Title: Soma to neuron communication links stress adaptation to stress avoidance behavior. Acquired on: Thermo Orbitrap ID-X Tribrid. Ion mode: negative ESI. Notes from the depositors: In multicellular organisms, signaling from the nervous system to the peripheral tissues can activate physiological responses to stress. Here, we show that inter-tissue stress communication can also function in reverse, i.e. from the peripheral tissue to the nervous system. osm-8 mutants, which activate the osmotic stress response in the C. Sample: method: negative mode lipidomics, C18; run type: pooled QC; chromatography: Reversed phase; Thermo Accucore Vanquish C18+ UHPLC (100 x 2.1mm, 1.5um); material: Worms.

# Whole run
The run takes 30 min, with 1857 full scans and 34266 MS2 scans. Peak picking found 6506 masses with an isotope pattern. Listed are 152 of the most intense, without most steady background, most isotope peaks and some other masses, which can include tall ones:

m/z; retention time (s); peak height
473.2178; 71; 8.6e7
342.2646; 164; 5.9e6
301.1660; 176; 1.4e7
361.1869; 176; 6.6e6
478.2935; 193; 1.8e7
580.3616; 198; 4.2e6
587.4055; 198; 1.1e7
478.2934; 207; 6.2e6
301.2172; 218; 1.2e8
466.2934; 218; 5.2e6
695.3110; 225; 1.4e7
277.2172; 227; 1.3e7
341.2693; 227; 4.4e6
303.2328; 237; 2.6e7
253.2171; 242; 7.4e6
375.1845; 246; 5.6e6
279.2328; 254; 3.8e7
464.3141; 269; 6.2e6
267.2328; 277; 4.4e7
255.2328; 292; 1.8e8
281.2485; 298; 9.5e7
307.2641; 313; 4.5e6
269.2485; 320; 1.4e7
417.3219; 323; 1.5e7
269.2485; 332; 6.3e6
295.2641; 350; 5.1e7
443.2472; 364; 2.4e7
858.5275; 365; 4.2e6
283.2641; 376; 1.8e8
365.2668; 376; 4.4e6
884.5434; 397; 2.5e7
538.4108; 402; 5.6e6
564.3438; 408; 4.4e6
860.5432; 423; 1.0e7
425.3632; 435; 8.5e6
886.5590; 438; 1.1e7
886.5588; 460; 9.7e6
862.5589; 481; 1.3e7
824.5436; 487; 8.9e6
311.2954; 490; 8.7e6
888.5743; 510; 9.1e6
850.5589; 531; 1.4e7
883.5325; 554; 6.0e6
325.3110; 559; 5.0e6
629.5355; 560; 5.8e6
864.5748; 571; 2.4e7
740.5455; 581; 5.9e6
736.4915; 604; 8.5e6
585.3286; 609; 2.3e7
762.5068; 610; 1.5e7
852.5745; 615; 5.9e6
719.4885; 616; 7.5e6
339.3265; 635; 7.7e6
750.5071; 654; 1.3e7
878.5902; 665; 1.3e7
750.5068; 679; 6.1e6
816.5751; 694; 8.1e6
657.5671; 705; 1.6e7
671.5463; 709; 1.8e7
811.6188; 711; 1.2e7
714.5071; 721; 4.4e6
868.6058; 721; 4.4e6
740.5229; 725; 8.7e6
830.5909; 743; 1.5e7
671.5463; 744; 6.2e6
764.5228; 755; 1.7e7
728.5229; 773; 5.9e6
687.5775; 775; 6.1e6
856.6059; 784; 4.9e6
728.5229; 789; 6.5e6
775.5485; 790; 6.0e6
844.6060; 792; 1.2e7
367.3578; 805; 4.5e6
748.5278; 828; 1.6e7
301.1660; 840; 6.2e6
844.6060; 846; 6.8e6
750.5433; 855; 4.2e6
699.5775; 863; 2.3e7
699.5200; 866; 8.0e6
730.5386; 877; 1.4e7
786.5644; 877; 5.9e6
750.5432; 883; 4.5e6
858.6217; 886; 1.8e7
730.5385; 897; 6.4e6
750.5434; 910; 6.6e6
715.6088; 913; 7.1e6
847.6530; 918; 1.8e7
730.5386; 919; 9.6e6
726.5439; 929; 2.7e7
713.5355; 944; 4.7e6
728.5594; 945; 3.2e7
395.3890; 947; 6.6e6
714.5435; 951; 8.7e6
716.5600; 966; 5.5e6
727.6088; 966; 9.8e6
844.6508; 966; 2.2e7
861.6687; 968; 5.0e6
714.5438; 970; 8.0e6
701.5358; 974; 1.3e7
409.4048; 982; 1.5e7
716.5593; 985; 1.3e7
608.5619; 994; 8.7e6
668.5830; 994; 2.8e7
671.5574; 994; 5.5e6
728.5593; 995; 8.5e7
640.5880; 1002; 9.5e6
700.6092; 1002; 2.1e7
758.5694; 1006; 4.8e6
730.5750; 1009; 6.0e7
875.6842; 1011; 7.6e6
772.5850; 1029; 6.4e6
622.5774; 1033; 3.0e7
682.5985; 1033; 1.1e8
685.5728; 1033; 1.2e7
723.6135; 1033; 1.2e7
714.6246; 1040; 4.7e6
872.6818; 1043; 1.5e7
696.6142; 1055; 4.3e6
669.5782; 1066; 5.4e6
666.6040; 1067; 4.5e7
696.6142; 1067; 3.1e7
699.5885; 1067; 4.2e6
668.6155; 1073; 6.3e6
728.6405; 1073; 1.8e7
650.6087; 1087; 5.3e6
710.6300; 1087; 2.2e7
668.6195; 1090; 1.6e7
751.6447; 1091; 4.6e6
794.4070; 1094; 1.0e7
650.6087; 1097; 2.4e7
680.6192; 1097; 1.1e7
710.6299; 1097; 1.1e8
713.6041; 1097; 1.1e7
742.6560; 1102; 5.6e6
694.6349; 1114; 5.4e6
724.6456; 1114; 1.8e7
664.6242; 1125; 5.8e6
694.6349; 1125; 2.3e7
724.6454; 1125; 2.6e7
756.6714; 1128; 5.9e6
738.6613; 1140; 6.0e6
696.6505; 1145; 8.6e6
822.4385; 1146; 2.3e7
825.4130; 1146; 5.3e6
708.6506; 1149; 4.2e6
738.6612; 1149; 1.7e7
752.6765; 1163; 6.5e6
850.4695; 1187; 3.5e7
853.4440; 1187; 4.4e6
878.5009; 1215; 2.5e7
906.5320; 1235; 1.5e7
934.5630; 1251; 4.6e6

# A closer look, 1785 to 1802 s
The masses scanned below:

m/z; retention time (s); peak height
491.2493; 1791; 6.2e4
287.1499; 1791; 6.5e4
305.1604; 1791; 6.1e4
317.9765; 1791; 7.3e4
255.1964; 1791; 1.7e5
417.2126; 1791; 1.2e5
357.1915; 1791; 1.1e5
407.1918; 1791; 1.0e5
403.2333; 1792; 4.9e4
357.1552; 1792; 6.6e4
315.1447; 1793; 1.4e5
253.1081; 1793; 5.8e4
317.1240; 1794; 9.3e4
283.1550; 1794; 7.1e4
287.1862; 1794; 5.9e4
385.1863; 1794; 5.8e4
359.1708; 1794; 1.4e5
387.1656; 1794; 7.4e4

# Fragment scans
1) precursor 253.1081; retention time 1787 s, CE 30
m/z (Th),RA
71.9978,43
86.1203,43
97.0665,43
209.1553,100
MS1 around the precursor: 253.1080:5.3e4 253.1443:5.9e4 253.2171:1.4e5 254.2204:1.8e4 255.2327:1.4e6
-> Ion formula probably C13H17O5-. This ion alone may not settle the call. The spectrum may be mixed.

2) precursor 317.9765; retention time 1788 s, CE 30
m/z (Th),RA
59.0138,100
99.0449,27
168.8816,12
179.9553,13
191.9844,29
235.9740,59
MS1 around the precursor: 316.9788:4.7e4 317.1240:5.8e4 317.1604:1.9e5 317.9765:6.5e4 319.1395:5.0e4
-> No confident formula. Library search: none. The spectrum may be mixed.

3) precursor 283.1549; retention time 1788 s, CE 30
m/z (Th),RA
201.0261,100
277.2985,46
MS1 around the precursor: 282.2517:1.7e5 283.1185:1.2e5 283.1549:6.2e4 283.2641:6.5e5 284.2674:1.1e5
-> Ion formula C15H23O5-; adduct and structure open. This scan alone may not settle the call. The spectrum may be mixed.

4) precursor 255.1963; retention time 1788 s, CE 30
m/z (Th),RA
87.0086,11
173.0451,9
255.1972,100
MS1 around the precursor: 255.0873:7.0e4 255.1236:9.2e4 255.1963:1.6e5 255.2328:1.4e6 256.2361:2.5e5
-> Ion formula probably C15H27O3-. Confidence 0.59. The spectrum may be mixed.
Peak formulas, by exact mass:
- 255.1972 C15H27O3- precursor
- 87.0086 C3H3O3- loss of C12H24

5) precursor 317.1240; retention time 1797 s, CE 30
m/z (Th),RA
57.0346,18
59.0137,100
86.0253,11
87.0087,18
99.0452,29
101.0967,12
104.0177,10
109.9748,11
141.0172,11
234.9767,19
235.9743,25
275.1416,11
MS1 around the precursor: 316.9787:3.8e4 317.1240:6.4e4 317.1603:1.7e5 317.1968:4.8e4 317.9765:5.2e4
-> Ion formula probably C14H21O8-. Possibly formed in the source. Confidence 0.81. The spectrum may be mixed.
Peak formulas, by exact mass:
- 101.0967 C6H13O-
- 99.0452 C5H7O2-
- 87.0087 C3H3O3-
- 59.0137 C2H3O2-
- 57.0346 C3H5O-

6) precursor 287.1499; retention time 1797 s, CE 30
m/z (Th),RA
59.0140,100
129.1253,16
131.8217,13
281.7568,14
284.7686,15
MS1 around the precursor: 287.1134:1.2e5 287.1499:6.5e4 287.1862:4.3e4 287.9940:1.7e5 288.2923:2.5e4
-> Ion formula probably C14H23O6-. Confidence 0.86. The spectrum may be mixed.
Peak formulas, by exact mass:
- 59.0140 C2H3O2-

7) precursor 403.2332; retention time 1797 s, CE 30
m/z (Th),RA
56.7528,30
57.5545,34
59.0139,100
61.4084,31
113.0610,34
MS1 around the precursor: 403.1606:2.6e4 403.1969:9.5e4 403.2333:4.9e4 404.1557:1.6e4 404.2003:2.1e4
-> Ion formula C20H35O8-; adduct and structure open. Confidence 0.98. The spectrum may be mixed.
Peak formulas, by exact mass:
- 113.0610 C6H9O2-
- 59.0139 C2H3O2-

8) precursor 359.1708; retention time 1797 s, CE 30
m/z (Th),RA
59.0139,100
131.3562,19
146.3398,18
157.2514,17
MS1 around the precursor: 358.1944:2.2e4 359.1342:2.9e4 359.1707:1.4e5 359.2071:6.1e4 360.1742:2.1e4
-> Ion formula probably C17H27O8-. This scan alone may not settle the call. Confidence 0.89.
Peak formulas, by exact mass:
- 59.0139 C2H3O2-

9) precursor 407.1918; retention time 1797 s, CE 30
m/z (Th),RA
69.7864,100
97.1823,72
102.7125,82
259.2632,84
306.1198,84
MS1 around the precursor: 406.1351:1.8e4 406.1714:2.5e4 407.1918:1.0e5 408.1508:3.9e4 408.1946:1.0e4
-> Ion formula probably C18H31O10-. This scan alone may not settle the call. Much of the strong signal is not assigned to this ion.

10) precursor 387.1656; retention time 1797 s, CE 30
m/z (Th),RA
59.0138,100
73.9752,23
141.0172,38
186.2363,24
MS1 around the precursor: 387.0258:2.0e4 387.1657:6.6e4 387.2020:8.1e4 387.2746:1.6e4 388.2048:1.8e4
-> Ion formula probably C18H27O9-. Confidence 0.74. The spectrum may be mixed.
Peak formulas, by exact mass:
- 59.0138 C2H3O2-

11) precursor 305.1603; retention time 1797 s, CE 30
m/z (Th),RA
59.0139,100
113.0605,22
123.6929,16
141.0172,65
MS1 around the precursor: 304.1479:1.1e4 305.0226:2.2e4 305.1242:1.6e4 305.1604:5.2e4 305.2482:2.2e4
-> Ion formula C14H25O7-; adduct and structure open. This ion alone may not settle the call. Confidence 0.97. The spectrum may be mixed.
Peak formulas, by exact mass:
- 113.0605 C6H9O2- loss of C8H16O5
- 59.0139 C2H3O2-

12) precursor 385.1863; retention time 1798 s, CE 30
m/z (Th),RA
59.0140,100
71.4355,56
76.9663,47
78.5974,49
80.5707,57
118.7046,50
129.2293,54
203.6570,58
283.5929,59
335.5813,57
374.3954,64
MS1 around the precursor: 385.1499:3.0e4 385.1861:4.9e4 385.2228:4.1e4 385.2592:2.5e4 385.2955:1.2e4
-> Ion formula probably C19H29O8-. Much of the strong signal is not assigned to this ion. The spectrum may be mixed.

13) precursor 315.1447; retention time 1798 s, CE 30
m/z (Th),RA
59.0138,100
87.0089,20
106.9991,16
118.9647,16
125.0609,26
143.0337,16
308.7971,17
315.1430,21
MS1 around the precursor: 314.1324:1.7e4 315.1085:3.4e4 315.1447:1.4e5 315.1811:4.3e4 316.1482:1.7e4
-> Ion formula probably C15H23O7-. This scan alone may not settle the call. Confidence 0.85.
Peak formulas, by exact mass:
- 315.1430 C15H23O7- precursor
- 125.0609 C7H9O2- loss of C8H14O5
- 106.9991 C2H3O5-
- 87.0089 C3H3O3-
- 59.0138 C2H3O2-

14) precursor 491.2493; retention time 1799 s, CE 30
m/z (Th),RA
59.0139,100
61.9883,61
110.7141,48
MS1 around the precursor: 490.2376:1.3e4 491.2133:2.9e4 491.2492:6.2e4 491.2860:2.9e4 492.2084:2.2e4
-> Ion formula probably C23H39O11-. This ion alone may not settle the call. Much of the strong signal is not assigned to this ion. The spectrum may be mixed.

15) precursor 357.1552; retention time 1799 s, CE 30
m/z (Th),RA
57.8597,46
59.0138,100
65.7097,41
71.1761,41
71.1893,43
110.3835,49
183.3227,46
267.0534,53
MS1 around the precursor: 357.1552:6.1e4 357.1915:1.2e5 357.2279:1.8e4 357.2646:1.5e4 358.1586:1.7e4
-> Ion formula C17H25O8-; adduct and structure open. This scan alone may not settle the call. Much of the strong signal is not assigned to this ion. The spectrum may be mixed.

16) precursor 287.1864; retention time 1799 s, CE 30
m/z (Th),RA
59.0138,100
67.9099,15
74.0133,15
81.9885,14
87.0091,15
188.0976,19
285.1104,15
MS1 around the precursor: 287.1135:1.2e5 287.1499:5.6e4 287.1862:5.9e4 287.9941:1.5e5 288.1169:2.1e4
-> Ion formula probably C15H27O5-. Confidence 0.82. The spectrum may be mixed.
Peak formulas, by exact mass:
- 87.0091 C3H3O3-
- 59.0138 C2H3O2-

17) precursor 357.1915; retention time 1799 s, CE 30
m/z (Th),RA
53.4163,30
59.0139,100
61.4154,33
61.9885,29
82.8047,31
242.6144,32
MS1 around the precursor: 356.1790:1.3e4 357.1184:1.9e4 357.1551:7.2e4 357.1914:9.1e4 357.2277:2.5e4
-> Ion formula C18H29O7-; adduct and structure open. This scan alone may not settle the call. Much of the strong signal is not assigned to this ion. The spectrum may be mixed.

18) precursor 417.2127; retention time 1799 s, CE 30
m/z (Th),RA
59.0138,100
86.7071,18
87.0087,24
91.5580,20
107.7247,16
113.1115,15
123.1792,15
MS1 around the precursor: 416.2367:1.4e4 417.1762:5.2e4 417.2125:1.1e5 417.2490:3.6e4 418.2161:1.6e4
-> Ion formula C20H33O9-; adduct and structure open. This scan alone may not settle the call. Confidence 0.95. The spectrum may be mixed.
Peak formulas, by exact mass:
- 87.0087 C3H3O3-
- 59.0138 C2H3O2-

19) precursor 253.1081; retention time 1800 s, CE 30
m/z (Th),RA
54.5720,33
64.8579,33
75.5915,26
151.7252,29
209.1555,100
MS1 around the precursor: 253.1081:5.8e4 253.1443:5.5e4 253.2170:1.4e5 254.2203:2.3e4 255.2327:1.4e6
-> Ion formula probably C13H17O5-. This ion alone may not settle the call. The spectrum may be mixed.

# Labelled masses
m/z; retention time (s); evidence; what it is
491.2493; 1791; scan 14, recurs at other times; tentatively C23H39O11- (the spectrum may be mixed) (perhaps background, or a peak's tail)
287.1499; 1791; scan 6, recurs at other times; tentatively C14H23O6- (the spectrum may be mixed) (perhaps background, or a peak's tail)
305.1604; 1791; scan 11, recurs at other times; probably C14H25O7- (the spectrum may be mixed) (perhaps background, or a peak's tail)
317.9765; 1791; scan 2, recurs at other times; no label (perhaps background, or a peak's tail)
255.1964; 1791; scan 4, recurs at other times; tentatively C15H27O3- (the spectrum may be mixed) (perhaps background, or a peak's tail)
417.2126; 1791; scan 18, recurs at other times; probably C20H33O9- (the spectrum may be mixed) (perhaps background, or a peak's tail)
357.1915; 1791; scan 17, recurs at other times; probably C18H29O7- (the spectrum may be mixed) (perhaps background, or a peak's tail)
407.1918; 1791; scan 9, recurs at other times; tentatively C18H31O10- (the spectrum may be mixed) (perhaps background, or a peak's tail)
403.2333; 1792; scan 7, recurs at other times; C20H35O8- (the spectrum may be mixed) (perhaps background, or a peak's tail)
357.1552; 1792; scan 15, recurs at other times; probably C17H25O8- (the spectrum may be mixed) (perhaps background, or a peak's tail)
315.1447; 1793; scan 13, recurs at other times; tentatively C15H23O7- (perhaps background, or a peak's tail)
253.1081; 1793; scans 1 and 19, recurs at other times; tentatively C13H17O5- (the spectrum may be mixed) (perhaps background, or a peak's tail)
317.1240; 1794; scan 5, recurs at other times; tentatively C14H21O8- (the spectrum may be mixed) (perhaps background, or a peak's tail)
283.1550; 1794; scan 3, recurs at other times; probably C15H23O5- (the spectrum may be mixed) (perhaps background, or a peak's tail)
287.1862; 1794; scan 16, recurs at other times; tentatively C15H27O5- (the spectrum may be mixed) (perhaps background, or a peak's tail)
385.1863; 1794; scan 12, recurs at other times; tentatively C19H29O8- (the spectrum may be mixed) (perhaps background, or a peak's tail)
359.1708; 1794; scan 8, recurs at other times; tentatively C17H27O8- (perhaps background, or a peak's tail)
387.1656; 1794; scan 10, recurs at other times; tentatively C18H27O9- (the spectrum may be mixed) (perhaps background, or a peak's tail)